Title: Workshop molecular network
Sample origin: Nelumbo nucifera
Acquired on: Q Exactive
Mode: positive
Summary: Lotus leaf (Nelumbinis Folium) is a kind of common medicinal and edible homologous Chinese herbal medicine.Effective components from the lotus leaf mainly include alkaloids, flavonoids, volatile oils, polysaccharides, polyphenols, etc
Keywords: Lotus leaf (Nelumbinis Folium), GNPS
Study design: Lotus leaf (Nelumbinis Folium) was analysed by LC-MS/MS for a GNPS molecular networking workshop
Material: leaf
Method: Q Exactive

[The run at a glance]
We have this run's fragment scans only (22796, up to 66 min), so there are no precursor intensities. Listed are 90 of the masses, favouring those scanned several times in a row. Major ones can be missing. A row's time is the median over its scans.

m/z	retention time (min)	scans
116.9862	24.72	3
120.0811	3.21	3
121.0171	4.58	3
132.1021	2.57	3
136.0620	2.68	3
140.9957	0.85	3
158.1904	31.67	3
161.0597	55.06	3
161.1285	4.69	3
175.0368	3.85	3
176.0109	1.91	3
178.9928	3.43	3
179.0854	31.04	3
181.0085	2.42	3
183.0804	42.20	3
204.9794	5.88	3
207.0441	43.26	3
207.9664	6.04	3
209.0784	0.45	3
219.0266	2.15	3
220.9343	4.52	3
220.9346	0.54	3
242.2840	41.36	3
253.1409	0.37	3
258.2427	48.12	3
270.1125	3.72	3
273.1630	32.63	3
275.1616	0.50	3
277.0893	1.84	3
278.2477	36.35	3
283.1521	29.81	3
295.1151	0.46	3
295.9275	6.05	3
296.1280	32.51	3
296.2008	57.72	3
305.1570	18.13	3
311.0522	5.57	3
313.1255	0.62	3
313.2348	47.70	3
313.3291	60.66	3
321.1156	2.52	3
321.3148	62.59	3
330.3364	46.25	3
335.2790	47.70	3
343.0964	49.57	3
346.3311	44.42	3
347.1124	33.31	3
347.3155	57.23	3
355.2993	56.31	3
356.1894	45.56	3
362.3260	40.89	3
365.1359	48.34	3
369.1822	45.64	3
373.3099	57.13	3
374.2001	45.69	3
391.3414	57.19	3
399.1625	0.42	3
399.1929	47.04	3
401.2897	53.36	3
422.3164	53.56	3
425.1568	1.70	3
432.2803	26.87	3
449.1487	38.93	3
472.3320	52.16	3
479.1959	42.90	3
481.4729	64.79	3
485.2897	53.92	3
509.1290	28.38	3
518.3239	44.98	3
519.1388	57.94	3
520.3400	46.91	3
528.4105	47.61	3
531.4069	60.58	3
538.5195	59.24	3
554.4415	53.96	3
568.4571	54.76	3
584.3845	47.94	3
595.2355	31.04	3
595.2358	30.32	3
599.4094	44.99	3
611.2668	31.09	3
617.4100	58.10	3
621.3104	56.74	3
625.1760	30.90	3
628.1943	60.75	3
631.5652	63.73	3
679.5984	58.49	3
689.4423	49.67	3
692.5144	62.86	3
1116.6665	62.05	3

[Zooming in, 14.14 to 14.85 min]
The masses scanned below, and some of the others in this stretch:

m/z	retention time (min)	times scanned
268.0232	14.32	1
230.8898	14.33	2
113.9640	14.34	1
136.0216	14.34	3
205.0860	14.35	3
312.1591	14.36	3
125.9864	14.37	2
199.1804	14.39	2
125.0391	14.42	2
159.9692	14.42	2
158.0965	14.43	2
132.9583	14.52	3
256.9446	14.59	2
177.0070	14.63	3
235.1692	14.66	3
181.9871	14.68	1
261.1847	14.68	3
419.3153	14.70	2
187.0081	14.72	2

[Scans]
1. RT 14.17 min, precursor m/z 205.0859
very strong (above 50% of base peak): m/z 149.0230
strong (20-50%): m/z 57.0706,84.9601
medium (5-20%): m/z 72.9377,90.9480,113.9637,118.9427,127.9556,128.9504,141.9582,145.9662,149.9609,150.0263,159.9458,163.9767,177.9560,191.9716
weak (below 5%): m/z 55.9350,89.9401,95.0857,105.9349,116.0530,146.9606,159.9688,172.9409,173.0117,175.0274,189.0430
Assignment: Tentative composition C12H13O3+. (p = 0.78).
Chance of each structure: Monobutyl phthalate, CCCCOC(=O)c1ccccc1C(=O)O as [M+H-H2O]+: 0.15; 5-tert-butyl-2-benzofuran-1,3-dione, CC(C)(C)c1ccc2c(c1)C(=O)OC2=O as [M+H]+: 0.05; other: 0.80
Annotated peaks: 57.0706 = C4H9+; 149.0230 = C8H5O3+ (loss of C4H8)

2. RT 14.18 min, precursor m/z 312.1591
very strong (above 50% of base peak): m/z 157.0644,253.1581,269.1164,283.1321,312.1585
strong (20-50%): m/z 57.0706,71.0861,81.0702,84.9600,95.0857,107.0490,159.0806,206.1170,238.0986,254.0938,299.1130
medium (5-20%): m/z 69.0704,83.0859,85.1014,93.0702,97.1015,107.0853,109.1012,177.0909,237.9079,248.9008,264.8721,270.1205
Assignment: C19H22NO3+; most likely C19H21NO3 as [M+H]+. No structure assigned. (p = 0.74).
Chance of each structure for C19H21NO3 [M+H]+: Pronuciferine, COc1cc2c3c(c1OC)C1(C=CC(=O)C=C1)CC3N(C)CC2: 0.17; other: 0.83
Annotated peaks: 57.0706 = C4H9+; 69.0704 = C5H9+; 71.0861 = C5H11+; 81.0702 = C6H9+; 83.0859 = C6H11+; 85.1014 = C6H13+; 93.0702 = C7H9+; 95.0857 = C7H11+; 97.1015 = C7H13+; 107.0490 = C7H7O+; 107.0853 = C8H11+; 109.1012 = C8H13+; 157.0644 = C11H9O+; 159.0806 = C11H11O+; 177.0909 = C11H13O2+; 206.1170 = C12H16NO2+; 238.0986 = C16H14O2+•; 253.1581 = C18H21O+ (loss of CHNO2); 254.0938 = C16H14O3+•; 312.1585 = C19H22NO3+ (precursor)

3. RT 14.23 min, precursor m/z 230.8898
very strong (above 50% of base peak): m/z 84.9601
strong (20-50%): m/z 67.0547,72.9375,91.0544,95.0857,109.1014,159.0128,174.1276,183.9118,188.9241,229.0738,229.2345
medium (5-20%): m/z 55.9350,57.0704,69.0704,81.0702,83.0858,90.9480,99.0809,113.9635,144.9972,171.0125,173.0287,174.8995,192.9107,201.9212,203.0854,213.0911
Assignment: No confident match or formula.

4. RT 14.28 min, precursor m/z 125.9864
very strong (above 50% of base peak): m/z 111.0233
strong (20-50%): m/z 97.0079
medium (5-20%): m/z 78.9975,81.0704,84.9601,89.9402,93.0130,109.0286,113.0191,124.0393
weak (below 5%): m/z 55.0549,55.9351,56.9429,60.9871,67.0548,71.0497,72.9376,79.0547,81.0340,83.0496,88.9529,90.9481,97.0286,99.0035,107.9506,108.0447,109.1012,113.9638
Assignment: Reads as calcium adduct ion (CaC3H4NO2+). (p = 0.60)

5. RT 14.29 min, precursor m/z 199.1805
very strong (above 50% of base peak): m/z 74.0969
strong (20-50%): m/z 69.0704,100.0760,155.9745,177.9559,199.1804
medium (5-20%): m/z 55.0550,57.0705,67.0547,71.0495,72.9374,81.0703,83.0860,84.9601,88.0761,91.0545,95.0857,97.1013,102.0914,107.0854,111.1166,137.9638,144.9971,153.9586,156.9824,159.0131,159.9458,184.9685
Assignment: Tentative composition C11H23N2O+. (p = 0.58).
Annotated peaks: 55.0550 = C4H7+; 57.0705 = C4H9+; 67.0547 = C5H7+; 69.0704 = C5H9+; 71.0495 = C4H7O+; 74.0969 = C4H12N+; 81.0703 = C6H9+; 83.0860 = C6H11+; 88.0761 = C4H10NO+; 91.0545 = C7H7+; 95.0857 = C7H11+; 97.1013 = C7H13+; 100.0760 = C5H10NO+ (loss of C6H13N); 102.0914 = C5H12NO+ (loss of C6H11N); 107.0854 = C8H11+; 111.1166 = C8H15+ (loss of C3H8N2O); 199.1804 = C11H23N2O+ (precursor)

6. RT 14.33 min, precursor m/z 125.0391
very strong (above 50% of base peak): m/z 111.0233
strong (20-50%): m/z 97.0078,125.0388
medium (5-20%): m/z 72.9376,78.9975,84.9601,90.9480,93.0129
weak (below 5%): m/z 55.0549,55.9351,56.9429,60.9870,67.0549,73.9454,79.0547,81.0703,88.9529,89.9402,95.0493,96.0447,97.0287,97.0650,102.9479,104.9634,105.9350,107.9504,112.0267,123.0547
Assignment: Losses from the precursor: C2H4 to 97.0078, CH4O to 93.0129, C2H6O to 78.9975.

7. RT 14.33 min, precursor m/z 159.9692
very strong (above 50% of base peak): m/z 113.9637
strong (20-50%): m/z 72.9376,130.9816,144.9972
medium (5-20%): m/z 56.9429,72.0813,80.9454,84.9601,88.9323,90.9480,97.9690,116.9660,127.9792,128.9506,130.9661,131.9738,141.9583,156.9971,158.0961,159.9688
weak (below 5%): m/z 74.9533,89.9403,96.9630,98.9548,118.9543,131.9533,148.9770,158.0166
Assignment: Reads as inorganic or metal-containing ion. (p = 0.80)

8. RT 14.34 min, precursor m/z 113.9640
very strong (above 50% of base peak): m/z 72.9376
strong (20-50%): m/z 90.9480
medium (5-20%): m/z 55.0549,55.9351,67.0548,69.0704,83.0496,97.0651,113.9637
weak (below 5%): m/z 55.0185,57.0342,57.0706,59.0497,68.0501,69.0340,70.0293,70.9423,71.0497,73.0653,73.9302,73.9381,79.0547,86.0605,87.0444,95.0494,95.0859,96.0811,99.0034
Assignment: Reads as iron adduct ion (FeC2H4NO+). (p = 0.95)

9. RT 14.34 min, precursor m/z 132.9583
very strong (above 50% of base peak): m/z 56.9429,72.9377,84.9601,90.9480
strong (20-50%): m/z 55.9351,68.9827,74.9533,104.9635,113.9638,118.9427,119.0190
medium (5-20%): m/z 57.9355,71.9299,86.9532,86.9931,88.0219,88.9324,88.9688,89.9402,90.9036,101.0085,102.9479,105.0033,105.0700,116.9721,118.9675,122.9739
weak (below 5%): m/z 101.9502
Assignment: Reads as inorganic or metal-containing ion. (p = 0.80)

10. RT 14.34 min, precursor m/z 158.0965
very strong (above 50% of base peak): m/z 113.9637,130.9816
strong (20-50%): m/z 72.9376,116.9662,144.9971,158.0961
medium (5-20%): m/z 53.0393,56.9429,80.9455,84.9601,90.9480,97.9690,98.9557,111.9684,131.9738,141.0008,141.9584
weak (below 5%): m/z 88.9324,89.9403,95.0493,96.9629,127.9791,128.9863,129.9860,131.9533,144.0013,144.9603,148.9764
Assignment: Reads as inorganic or metal-containing ion. (p = 0.80)

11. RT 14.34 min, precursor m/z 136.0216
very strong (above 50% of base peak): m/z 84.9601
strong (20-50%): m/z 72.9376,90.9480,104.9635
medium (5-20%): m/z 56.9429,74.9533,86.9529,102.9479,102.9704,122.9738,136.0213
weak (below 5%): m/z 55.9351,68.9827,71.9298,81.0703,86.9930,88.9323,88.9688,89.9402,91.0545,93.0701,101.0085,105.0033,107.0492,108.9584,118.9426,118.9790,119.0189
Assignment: Reads as inorganic or metal-containing ion. (p = 0.80)

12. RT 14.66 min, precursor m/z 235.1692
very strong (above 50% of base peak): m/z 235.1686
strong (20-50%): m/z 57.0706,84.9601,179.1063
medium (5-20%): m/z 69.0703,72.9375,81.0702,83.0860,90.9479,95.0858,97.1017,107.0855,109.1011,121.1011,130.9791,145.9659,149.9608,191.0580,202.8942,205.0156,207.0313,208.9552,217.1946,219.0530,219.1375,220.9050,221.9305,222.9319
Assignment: Composition C15H23O2+; not identified further.

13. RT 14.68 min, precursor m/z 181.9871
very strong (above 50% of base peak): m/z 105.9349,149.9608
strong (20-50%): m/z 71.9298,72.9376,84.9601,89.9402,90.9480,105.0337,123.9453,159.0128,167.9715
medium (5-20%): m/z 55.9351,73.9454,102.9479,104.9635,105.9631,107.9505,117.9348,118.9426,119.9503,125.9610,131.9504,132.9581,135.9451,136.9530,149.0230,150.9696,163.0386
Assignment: Reads as inorganic or metal-containing ion. (p = 0.80)

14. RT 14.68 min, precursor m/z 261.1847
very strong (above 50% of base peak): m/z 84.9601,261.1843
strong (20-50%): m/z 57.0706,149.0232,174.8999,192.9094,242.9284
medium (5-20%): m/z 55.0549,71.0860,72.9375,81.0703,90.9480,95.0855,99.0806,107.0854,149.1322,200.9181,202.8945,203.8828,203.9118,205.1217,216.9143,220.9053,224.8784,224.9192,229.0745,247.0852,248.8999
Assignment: Tentative composition C17H25O2+. This spectrum alone may not be enough to confirm it.

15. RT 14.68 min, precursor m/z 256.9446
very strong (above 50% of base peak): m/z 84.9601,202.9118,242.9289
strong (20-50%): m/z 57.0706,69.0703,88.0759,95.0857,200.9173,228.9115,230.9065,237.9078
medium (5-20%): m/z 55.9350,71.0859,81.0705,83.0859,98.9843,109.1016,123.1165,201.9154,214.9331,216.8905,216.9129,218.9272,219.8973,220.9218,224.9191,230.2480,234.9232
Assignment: Losses from the precursor: CH4O to 224.9191.

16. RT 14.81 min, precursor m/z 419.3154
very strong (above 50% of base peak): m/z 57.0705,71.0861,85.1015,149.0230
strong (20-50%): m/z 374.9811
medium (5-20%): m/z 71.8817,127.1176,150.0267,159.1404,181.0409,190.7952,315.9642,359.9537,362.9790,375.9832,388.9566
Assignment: C26H43O4+; most likely C26H42O4 as [M+H]+. No structure assigned. (p = 0.96). Class: Benzene and substituted derivatives.
Annotated peaks: 57.0705 = C4H9+; 71.0861 = C5H11+; 85.1015 = C6H13+; 149.0230 = C8H5O3+

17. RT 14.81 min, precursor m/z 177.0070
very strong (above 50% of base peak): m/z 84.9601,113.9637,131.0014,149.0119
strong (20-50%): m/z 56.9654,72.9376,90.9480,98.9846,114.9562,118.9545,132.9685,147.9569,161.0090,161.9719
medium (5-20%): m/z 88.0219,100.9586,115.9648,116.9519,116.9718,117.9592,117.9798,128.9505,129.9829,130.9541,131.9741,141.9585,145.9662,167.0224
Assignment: Reads as inorganic or metal-containing ion. (p = 0.65)

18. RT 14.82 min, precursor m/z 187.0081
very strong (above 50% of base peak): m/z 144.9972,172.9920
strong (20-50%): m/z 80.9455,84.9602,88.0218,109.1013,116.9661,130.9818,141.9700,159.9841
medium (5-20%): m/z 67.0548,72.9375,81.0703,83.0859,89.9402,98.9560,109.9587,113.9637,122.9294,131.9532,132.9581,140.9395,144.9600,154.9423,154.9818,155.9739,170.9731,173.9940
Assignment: Reads as inorganic or metal-containing ion. (p = 0.80)

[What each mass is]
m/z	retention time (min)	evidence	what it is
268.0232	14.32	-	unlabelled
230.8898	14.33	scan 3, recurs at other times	unlabelled (perhaps background, or a peak's tail)
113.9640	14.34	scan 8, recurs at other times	probably an iron adduct ion (perhaps background, or a peak's tail)
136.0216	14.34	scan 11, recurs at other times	probably an inorganic or metal-containing ion (perhaps background, or a peak's tail)
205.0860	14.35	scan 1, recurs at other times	tentatively C12H13O3+ (perhaps background, or a peak's tail)
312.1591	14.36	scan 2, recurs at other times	probably C19H21NO3 [M+H]+ (perhaps background, or a peak's tail)
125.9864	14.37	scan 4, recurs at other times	probably a calcium adduct ion (perhaps background, or a peak's tail)
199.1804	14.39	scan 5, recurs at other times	tentatively C11H23N2O+ (perhaps background, or a peak's tail)
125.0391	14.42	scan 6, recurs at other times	unlabelled (perhaps background, or a peak's tail)
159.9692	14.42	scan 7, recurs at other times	probably an inorganic or metal-containing ion (perhaps background, or a peak's tail)
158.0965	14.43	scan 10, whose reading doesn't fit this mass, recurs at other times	unlabelled (perhaps background, or a peak's tail)
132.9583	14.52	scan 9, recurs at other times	probably an inorganic or metal-containing ion (perhaps background, or a peak's tail)
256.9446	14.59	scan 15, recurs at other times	unlabelled (perhaps background, or a peak's tail)
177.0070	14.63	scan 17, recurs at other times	probably an inorganic or metal-containing ion (perhaps background, or a peak's tail)
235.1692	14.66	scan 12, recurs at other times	probably C15H23O2+ (perhaps background, or a peak's tail)
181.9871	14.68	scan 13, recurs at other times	probably an inorganic or metal-containing ion (perhaps background, or a peak's tail)
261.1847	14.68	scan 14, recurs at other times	tentatively C17H25O2+ (perhaps background, or a peak's tail)
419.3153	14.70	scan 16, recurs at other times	probably C26H42O4 [M+H]+ (perhaps background, or a peak's tail)
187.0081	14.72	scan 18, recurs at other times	probably an inorganic or metal-containing ion (perhaps background, or a peak's tail)